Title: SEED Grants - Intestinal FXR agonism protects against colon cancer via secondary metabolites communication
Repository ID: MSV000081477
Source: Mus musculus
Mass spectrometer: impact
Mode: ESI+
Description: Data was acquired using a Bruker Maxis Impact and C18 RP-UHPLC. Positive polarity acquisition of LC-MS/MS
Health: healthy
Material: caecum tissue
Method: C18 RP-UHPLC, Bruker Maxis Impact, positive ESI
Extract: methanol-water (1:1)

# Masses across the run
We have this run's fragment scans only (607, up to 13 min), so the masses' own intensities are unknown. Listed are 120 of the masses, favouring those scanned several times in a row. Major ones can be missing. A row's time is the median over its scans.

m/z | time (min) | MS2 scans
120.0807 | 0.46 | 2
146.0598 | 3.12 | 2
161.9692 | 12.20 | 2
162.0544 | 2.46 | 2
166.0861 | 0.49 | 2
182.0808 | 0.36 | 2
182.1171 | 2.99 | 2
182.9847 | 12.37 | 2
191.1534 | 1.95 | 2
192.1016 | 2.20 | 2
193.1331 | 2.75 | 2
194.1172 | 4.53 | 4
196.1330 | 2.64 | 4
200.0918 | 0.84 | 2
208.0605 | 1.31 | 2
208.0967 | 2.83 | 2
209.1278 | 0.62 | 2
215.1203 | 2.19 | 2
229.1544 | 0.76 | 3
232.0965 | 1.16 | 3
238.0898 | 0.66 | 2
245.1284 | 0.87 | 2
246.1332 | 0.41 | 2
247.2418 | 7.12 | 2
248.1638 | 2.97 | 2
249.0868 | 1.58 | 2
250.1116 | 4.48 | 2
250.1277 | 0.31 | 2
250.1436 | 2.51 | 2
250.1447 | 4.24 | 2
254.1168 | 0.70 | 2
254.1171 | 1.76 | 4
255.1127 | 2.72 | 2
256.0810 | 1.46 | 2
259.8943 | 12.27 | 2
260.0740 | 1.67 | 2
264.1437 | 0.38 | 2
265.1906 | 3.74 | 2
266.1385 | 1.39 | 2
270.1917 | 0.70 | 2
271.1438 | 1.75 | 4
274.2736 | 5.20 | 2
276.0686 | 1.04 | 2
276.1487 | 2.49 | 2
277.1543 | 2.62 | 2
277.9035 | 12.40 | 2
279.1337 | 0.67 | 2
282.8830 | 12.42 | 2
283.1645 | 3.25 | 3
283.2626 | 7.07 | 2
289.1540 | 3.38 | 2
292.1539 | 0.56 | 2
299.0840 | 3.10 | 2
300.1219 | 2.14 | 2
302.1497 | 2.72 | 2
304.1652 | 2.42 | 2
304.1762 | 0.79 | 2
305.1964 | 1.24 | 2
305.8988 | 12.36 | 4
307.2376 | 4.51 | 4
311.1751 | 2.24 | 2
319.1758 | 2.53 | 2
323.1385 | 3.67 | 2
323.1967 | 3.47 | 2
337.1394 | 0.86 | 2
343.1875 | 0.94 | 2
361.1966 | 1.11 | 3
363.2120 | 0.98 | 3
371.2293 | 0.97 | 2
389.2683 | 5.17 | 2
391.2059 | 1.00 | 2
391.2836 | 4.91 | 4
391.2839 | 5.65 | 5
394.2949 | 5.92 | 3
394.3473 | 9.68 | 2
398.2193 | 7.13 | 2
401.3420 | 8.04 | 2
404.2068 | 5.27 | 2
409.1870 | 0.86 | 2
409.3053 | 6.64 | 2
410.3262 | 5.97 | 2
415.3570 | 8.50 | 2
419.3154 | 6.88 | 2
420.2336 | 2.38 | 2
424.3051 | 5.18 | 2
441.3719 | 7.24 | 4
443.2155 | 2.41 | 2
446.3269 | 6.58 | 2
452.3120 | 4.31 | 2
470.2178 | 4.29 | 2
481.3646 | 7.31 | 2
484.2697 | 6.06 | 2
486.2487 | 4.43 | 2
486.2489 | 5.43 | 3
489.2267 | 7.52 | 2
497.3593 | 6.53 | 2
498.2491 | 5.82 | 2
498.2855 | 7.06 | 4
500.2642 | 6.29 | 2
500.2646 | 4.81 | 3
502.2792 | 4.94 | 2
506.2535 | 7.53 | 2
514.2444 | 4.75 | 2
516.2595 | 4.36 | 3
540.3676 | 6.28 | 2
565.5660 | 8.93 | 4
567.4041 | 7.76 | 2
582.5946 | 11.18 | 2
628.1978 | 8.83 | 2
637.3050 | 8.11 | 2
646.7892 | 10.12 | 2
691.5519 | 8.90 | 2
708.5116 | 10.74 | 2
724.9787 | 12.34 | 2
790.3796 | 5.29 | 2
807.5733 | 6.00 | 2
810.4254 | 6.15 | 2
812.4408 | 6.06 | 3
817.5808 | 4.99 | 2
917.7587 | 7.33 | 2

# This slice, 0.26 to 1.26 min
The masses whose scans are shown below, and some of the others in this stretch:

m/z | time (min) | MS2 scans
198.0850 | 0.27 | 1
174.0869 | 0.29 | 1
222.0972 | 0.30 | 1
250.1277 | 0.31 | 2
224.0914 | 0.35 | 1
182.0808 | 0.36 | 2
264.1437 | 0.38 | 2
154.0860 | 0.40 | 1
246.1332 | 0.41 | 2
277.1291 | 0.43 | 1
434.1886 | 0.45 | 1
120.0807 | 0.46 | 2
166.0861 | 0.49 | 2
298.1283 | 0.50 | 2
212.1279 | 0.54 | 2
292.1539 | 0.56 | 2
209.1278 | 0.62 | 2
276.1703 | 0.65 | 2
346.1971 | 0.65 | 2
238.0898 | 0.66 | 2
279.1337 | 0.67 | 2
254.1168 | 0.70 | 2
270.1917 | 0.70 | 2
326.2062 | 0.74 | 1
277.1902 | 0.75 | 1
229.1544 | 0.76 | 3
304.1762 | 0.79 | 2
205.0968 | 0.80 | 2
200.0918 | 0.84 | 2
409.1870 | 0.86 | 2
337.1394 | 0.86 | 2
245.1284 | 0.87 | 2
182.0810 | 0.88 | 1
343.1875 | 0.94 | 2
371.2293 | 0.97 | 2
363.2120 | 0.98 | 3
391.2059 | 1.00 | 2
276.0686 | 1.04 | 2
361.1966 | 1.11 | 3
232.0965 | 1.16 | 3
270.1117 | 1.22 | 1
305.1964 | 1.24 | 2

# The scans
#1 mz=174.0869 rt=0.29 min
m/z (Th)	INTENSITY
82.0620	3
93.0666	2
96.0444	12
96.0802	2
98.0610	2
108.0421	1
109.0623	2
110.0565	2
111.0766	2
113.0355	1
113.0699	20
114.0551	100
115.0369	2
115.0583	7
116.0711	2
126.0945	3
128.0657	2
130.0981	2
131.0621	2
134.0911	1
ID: Best ion formula, uncertain: C6H12N3O3+. This spectrum alone may not be enough to confirm it.
Peak assignments: 96.0444 = C5H6NO+ (CH6N2O2 lost) | 113.0699 = C5H9N2O+ (CH3NO2 lost) | 114.0551 = C5H8NO2+ (CH4N2O lost)
Chance of each structure for C6H11N3O3 [M+H]+: 2-oxoarginine, N=C(N)NCCCC(=O)C(=O)O: 0.25 | not listed: 0.75

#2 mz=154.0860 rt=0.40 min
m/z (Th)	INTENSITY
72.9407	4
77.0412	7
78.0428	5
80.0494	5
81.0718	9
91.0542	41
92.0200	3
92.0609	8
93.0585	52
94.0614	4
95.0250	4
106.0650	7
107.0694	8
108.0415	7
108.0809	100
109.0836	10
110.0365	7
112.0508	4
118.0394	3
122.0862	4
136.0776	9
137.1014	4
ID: Likely formula C8H11NO2 ([M+H]+, ion C8H12NO2+).
Peak assignments: 80.0494 = C5H6N+ (C3H6O2 lost) | 91.0542 = C7H7+ (CH5NO2 lost) | 106.0650 = C7H8N+ (CH4O2 lost) | 108.0809 = C7H10N+ (CH2O2 lost)
Chance of each structure for C8H11NO2 [M+H]+: 3-propylidene-Delta1-pyrroline-5-carboxylic acid, CCC=C1C=NC(C(=O)O)C1: 0.11 | not listed: 0.89

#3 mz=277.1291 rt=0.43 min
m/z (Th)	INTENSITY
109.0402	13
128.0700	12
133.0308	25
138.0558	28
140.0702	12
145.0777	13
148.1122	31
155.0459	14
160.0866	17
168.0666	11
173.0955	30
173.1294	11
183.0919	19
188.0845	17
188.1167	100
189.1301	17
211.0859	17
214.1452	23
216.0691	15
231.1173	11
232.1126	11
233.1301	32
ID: Small ions: 160.0866 C9H10N3+, 148.1122 C10H14N+, 140.0702 C7H10NO2+. No confident formula. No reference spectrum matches.

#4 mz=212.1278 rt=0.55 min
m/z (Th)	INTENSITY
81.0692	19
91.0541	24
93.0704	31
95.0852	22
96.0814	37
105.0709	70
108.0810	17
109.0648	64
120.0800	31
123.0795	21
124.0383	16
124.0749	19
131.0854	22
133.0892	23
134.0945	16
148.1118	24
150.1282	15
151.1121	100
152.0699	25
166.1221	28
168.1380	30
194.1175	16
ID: Ion formula C11H18NO3+; adduct and structure open.
Peak assignments: 81.0692 = C6H9+ (C5H9NO3 lost) | 91.0541 = C7H7+ (C4H11NO3 lost) | 93.0704 = C7H9+ (C4H9NO3 lost) | 95.0852 = C7H11+ (C4H7NO3 lost) | 96.0814 = C6H10N+ (C5H8O3 lost) | 108.0810 = C7H10N+ (C4H8O3 lost) | 109.0648 = C7H9O+ (C4H9NO2 lost) | 120.0800 = C8H10N+ (C3H8O3 lost) | 123.0795 = C8H11O+ (C3H7NO2 lost) | 124.0383 = C6H6NO2+ (C5H12O lost) | 124.0749 = C7H10NO+ (C4H8O2 lost) | 131.0854 = C10H11+ | 133.0892 = C9H11N+• | 148.1118 = C10H14N+ (CH2O2 + H2O lost) | 150.1282 = C10H16N+ (CH2O3 lost) | 151.1121 = C10H15O+ (CH3NO2 lost) | 152.0699 = C8H10NO2+ (C3H8O lost) | 166.1221 = C10H16NO+ (CH2O2 lost) | 168.1380 = C10H18NO+ (CO2 lost) | 194.1175 = C11H16NO2+ (H2O lost)

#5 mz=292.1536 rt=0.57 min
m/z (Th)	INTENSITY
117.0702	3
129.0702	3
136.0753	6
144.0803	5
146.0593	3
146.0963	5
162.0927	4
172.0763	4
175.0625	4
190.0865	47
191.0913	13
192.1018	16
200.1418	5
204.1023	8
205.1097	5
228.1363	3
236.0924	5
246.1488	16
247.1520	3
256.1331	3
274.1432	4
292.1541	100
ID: Likely formula C16H21NO4 ([M+H]+, ion C16H22NO4+).
Peak assignments: 117.0702 = C9H9+ (C7H13NO4 lost) | 129.0702 = C10H9+ (C6H13NO4 lost) | 136.0753 = C8H10NO+ (C8H12O3 lost) | 144.0803 = C10H10N+ (C6H12O4 lost) | 146.0593 = C9H8NO+ (C7H14O3 lost) | 146.0963 = C10H12N+ (C6H10O4 lost) | 172.0763 = C11H10NO+ (C5H12O3 lost) | 190.0865 = C11H12NO2+ (C5H10O2 lost) | 192.1018 = C11H14NO2+ (C5H8O2 lost) | 204.1023 = C12H14NO2+ (C4H8O2 lost) | 205.1097 = C12H15NO2+• | 236.0924 = C12H14NO4+ (C4H8 lost) | 246.1488 = C15H20NO2+ (CH2O2 lost) | 256.1331 = C16H18NO2+ (2 H2O lost) | 274.1432 = C16H20NO3+ (H2O lost) | 292.1541 = precursor

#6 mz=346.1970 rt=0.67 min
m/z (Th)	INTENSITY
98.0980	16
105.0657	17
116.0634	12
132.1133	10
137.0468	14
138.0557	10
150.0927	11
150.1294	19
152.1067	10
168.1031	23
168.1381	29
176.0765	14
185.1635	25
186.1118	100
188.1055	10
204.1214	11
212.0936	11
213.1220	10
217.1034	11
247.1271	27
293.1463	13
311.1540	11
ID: Small ions: 168.1381 C10H18NO+, 152.1067 C9H14NO+, 132.1133 C5H14N3O+, 105.0657 C3H9N2O2+. No confident formula. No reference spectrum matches.

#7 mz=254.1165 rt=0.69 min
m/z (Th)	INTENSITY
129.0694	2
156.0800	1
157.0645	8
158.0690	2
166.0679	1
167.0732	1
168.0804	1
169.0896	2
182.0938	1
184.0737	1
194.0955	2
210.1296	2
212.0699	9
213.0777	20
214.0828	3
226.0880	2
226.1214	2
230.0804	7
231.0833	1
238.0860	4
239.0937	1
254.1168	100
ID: Ion formula C16H16NO2+; adduct and structure open.
Peak assignments: 129.0694 = C10H9+ (C6H7NO2 lost) | 156.0800 = C11H10N+ (C5H6O2 lost) | 157.0645 = C11H9O+ (C5H7NO lost) | 168.0804 = C12H10N+ (C4H6O2 lost) | 194.0955 = C14H12N+ (C2H4O2 lost) | 212.0699 = C13H10NO2+ (C3H6 lost) | 213.0777 = C13H11NO2+• | 238.0860 = C15H12NO2+ (CH4 lost) | 254.1168 = precursor

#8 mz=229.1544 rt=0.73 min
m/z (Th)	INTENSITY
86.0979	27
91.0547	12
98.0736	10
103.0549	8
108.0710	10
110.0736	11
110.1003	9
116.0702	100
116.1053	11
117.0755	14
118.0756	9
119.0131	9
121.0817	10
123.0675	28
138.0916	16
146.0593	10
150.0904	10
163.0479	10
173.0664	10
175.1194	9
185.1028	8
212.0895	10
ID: Likely formula C11H20N2O3 ([M+H]+, ion C11H21N2O3+).
Peak assignments: 91.0547 = C7H7+ | 103.0549 = C8H7+ | 116.0702 = C5H10NO2+ (C6H11NO lost) | 123.0675 = C7H9NO+• | 138.0916 = C8H12NO+ (C3H9NO2 lost) | 150.0904 = C9H12NO+

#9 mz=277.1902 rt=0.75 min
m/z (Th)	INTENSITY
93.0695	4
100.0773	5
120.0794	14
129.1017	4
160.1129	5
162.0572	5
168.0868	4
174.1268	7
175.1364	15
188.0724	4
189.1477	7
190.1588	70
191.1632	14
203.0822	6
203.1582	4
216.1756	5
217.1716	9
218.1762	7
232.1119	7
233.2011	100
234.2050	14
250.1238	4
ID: Best ion formula, uncertain: C16H25N2O2+.
Peak assignments: 93.0695 = C7H9+ (C9H16N2O2 lost) | 160.1129 = C11H14N+ (C5H11NO2 lost) | 174.1268 = C12H16N+ (C4H9NO2 lost) | 175.1364 = C12H17N+• | 190.1588 = C13H20N+ (C3H5NO2 lost) | 233.2011 = C15H25N2+ (CO2 lost)

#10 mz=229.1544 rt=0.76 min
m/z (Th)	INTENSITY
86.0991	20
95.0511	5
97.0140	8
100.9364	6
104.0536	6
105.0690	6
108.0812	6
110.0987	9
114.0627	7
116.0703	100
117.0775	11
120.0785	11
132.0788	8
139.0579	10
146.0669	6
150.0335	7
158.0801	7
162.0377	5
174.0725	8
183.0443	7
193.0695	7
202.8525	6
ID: Likely formula C11H20N2O3 ([M+H]+, ion C11H21N2O3+). Likely class: Carboxylic acids and derivatives.
Peak assignments: 105.0690 = C8H9+ | 108.0812 = C7H10N+ (C4H11NO3 lost) | 116.0703 = C5H10NO2+ (C6H11NO lost) | 158.0801 = C7H12NO3+ (C4H9N lost)

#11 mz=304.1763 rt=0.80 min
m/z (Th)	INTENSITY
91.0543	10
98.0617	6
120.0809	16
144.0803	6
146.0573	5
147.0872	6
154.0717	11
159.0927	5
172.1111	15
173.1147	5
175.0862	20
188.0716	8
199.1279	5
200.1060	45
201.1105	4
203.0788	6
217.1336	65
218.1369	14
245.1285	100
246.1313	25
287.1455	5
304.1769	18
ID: Likely N=C(N)NCCCC1NC(=O)C(Cc2ccccc2)NC1=O or a close isomer (C15H21N5O2, [M+H]+).
Peak assignments: 91.0543 = C7H7+ | 120.0809 = C8H10N+ (C7H12N4O2 lost) | 144.0803 = C10H10N+ (C5H12N4O2 lost) | 147.0872 = C4H11N4O2+ (C11H11N lost) | 154.0717 = C5H8N5O+ (C10H14O lost) | 172.1111 = C12H14N+ (C3H8N4O2 lost) | 175.0862 = C10H11N2O+ (C5H11N3O lost) | 200.1060 = C13H14NO+ (C2H8N4O lost) | 217.1336 = C13H17N2O+ (C2H5N3O lost) | 245.1285 = C14H17N2O2+ (CH5N3 lost) | 304.1769 = precursor

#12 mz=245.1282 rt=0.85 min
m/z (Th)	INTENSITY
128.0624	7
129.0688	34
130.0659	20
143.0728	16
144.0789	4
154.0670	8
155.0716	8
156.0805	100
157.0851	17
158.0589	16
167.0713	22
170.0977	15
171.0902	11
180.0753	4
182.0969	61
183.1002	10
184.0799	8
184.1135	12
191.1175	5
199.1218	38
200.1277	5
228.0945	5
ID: Best ion formula, uncertain: C14H17N2O2+. Another ion of the same compound would help confirm this.
Peak assignments: 130.0659 = C9H8N+ (C5H9NO2 lost) | 143.0728 = C10H9N+• | 156.0805 = C11H10N+ (C3H7NO2 lost) | 182.0969 = C13H12N+ (CH5NO2 lost) | 191.1175 = C11H15N2O+ (C3H2O lost)

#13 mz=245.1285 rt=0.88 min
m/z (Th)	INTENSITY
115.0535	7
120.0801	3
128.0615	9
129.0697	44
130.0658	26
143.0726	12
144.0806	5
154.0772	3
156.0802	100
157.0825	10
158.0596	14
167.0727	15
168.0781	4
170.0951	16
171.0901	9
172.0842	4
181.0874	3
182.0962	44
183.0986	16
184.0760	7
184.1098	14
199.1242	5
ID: Likely formula C14H16N2O2 ([M+H]+, ion C14H17N2O2+).
Peak assignments: 115.0535 = C9H7+ (C5H10N2O2 lost) | 129.0697 = C10H9+ (C4H8N2O2 lost) | 130.0658 = C9H8N+ (C5H9NO2 lost) | 143.0726 = C10H9N+• | 144.0806 = C10H10N+ (C4H7NO2 lost) | 156.0802 = C11H10N+ (C3H7NO2 lost) | 158.0596 = C10H8NO+ (C4H9NO lost) | 167.0727 = C12H9N+• | 182.0962 = C13H12N+ (CH5NO2 lost) | 184.0760 = C12H10NO+ (C2H7NO lost)

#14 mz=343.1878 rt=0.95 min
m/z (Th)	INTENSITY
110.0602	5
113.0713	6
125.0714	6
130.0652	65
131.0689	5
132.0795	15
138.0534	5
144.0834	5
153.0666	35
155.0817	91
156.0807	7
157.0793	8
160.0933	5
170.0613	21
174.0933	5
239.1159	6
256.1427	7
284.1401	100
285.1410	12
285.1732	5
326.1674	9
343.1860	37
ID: [M+H]+ of C17H22N6O2; a weak lead is NC(N)=NCCCC1NC(=O)C(Cc2c[nH]c3ccccc23)NC1=O or something close to it.
Peak assignments: 110.0602 = C6H8NO+ | 113.0713 = C5H9N2O+ | 125.0714 = C6H9N2O+ | 130.0652 = C9H8N+ | 153.0666 = C7H9N2O2+ (C10H14N4 lost) | 155.0817 = C7H11N2O2+ (C10H12N4 lost) | 156.0807 = C11H10N+ (C6H13N5O2 lost) | 284.1401 = C16H18N3O2+ (CH5N3 lost) | 343.1860 = precursor

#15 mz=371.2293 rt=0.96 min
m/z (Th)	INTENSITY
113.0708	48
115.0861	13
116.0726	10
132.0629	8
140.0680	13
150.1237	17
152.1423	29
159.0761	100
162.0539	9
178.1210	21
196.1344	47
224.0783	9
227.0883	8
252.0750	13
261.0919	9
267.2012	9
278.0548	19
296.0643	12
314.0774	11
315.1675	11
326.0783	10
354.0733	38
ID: Neutral losses: C4H8 to 315.1675. Small ions: 159.0761 C6H11N2O3+, 150.1237 C5H16N3O2+, 115.0861 C5H11N2O+, 113.0708 C5H9N2O+. No confident formula. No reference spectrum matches.

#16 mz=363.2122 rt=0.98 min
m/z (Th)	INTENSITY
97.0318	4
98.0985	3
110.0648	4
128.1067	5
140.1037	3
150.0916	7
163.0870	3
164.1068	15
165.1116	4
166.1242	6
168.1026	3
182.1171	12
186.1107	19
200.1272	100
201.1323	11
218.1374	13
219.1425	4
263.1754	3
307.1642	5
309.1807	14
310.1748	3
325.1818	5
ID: Best ion formula, uncertain: C16H31N2O7+.
Peak assignments: 128.1067 = C7H14NO+ | 150.0916 = C9H12NO+ | 164.1068 = C10H14NO+ | 182.1171 = C10H16NO2+ (C6H15NO5 lost) | 200.1272 = C10H18NO3+ (C6H13NO4 lost) | 309.1807 = C16H25N2O4+ (3 H2O lost)
Chance of each structure for C16H30N2O7 [M+H]+: CC(C)C(NC(=O)C(NCC1(O)OCCC(O)C1O)C(C)C)C(=O)O (in silico): 0.17 | not listed: 0.83

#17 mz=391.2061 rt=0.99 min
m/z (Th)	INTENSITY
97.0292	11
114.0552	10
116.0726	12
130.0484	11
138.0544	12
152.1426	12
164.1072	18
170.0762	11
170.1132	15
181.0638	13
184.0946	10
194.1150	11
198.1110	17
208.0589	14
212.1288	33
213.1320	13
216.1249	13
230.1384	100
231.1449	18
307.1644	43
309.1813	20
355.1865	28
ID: Neutral losses: 2 H2O to 355.1865. Small ions: 164.1072 C10H14NO+, 138.0544 C7H8NO2+, 114.0552 C5H8NO2+. No confident formula. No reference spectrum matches.

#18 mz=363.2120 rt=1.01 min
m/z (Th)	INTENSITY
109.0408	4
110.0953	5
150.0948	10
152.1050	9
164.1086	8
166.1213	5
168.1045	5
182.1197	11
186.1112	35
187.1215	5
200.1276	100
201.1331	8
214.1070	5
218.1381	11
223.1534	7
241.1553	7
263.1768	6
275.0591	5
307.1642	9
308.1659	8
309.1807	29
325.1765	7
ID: Best ion formula, uncertain: C16H31N2O7+. A better scan would help confirm this.
Peak assignments: 200.1276 = C10H18NO3+ (C6H13NO4 lost) | 214.1070 = C10H16NO4+ (C6H15NO3 lost) | 218.1381 = C10H20NO4+ (C6H11NO3 lost) | 223.1534 = C10H23O5+ (C6H8N2O2 lost) | 241.1553 = C12H21N2O3+ (C4H10O4 lost) | 309.1807 = C16H25N2O4+ (3 H2O lost)
Chance of each structure for C16H30N2O7 [M+H]+: CC(C)C(NC(=O)C(NCC1(O)OCCC(O)C1O)C(C)C)C(=O)O (in silico): 0.11 | not listed: 0.89

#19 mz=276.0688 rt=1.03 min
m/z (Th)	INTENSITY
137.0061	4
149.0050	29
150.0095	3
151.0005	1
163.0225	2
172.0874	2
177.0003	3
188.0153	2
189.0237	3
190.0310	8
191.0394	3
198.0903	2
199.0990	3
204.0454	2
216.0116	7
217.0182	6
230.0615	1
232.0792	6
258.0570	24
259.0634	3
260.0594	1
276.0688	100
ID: Likely formula C14H13NO3S ([M+H]+, ion C14H14NO3S+).
Peak assignments: 137.0061 = C7H5OS+ (C7H9NO2 lost) | 149.0050 = C8H5OS+ (C6H9NO2 lost) | 177.0003 = C9H5O2S+ (C5H9NO lost) | 190.0310 = C10H8NOS+ (C4H6O2 lost) | 198.0903 = C13H12NO+ (CH2O2S lost) | 216.0116 = C11H6NO2S+ (C3H8O lost) | 217.0182 = C11H7NO2S+• | 232.0792 = C13H14NOS+ (CO2 lost) | 276.0688 = precursor

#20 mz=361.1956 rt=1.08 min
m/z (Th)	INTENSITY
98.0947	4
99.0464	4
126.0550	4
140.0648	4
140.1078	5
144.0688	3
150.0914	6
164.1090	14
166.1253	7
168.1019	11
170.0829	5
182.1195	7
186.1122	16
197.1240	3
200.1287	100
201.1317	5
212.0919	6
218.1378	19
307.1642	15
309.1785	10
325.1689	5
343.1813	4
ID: Ion formula C16H29N2O7+; adduct and structure open.
Peak assignments: 126.0550 = C6H8NO2+ | 140.1078 = C8H14NO+ | 150.0914 = C9H12NO+ | 168.1019 = C9H14NO2+ (C7H15NO5 lost) | 186.1122 = C9H16NO3+ (C7H13NO4 lost) | 200.1287 = C10H18NO3+ (C6H11NO4 lost) | 212.0919 = C10H14NO4+ (C6H15NO3 lost) | 218.1378 = C10H20NO4+ (C6H9NO3 lost) | 307.1642 = C16H23N2O4+ (3 H2O lost)

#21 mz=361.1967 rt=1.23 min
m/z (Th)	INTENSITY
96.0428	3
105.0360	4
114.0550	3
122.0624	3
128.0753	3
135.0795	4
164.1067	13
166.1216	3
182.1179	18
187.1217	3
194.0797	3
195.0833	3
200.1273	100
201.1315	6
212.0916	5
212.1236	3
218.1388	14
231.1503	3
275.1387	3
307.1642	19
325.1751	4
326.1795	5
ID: Best ion formula, uncertain: C16H29N2O7+.
Peak assignments: 164.1067 = C10H14NO+ (C6H15NO6 lost) | 182.1179 = C10H16NO2+ (C6H13NO5 lost) | 200.1273 = C10H18NO3+ (C6H11NO4 lost) | 212.0916 = C10H14NO4+ (C6H15NO3 lost) | 218.1388 = C10H20NO4+ (C6H9NO3 lost) | 307.1642 = C16H23N2O4+ (3 H2O lost)

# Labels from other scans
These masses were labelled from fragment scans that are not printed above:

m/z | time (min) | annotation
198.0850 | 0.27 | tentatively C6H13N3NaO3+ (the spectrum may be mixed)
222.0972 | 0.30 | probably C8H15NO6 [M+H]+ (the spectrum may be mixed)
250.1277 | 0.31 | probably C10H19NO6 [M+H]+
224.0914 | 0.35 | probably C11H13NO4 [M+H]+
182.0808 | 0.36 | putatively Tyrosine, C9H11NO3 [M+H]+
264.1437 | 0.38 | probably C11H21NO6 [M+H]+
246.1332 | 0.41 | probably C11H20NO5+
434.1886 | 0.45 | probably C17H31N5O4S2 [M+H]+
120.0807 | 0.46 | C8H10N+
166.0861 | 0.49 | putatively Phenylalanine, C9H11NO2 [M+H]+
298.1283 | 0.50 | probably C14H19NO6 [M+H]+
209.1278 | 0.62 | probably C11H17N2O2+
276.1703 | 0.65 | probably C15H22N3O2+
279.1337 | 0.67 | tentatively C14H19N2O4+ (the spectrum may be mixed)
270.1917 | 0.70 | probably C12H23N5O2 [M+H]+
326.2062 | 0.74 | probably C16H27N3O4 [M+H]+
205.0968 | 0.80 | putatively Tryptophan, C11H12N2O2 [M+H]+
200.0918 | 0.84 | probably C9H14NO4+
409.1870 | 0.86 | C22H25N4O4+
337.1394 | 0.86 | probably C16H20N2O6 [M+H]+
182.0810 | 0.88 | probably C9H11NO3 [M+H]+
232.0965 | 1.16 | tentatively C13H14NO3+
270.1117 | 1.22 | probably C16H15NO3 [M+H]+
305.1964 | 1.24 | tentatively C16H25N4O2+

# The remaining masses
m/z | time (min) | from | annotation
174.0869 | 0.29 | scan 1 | tentatively C6H12N3O3+
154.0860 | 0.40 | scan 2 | probably C8H11NO2 [M+H]+
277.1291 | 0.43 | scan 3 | unassigned
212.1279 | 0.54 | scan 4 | C11H18NO3+
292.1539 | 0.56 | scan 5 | probably C16H21NO4 [M+H]+
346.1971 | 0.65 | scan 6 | unassigned
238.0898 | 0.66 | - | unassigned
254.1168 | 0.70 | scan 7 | C16H16NO2+
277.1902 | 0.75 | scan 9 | tentatively C16H25N2O2+
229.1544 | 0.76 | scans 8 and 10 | probably C11H20N2O3 [M+H]+
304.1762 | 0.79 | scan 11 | likely N=C(N)NCCCC1NC(=O)C(Cc2ccccc2)NC1=O or an isomer, C15H21N5O2 [M+H]+
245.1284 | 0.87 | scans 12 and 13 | probably C14H16N2O2 [M+H]+
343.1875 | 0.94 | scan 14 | tentatively NC(N)=NCCCC1NC(=O)C(Cc2c[nH]c3ccccc23)NC1=O or an isomer, C17H22N6O2 [M+H]+
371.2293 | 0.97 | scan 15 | unassigned
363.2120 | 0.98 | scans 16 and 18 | tentatively C16H31N2O7+
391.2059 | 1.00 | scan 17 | unassigned
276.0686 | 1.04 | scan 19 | probably C14H13NO3S [M+H]+
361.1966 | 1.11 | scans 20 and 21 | C16H29N2O7+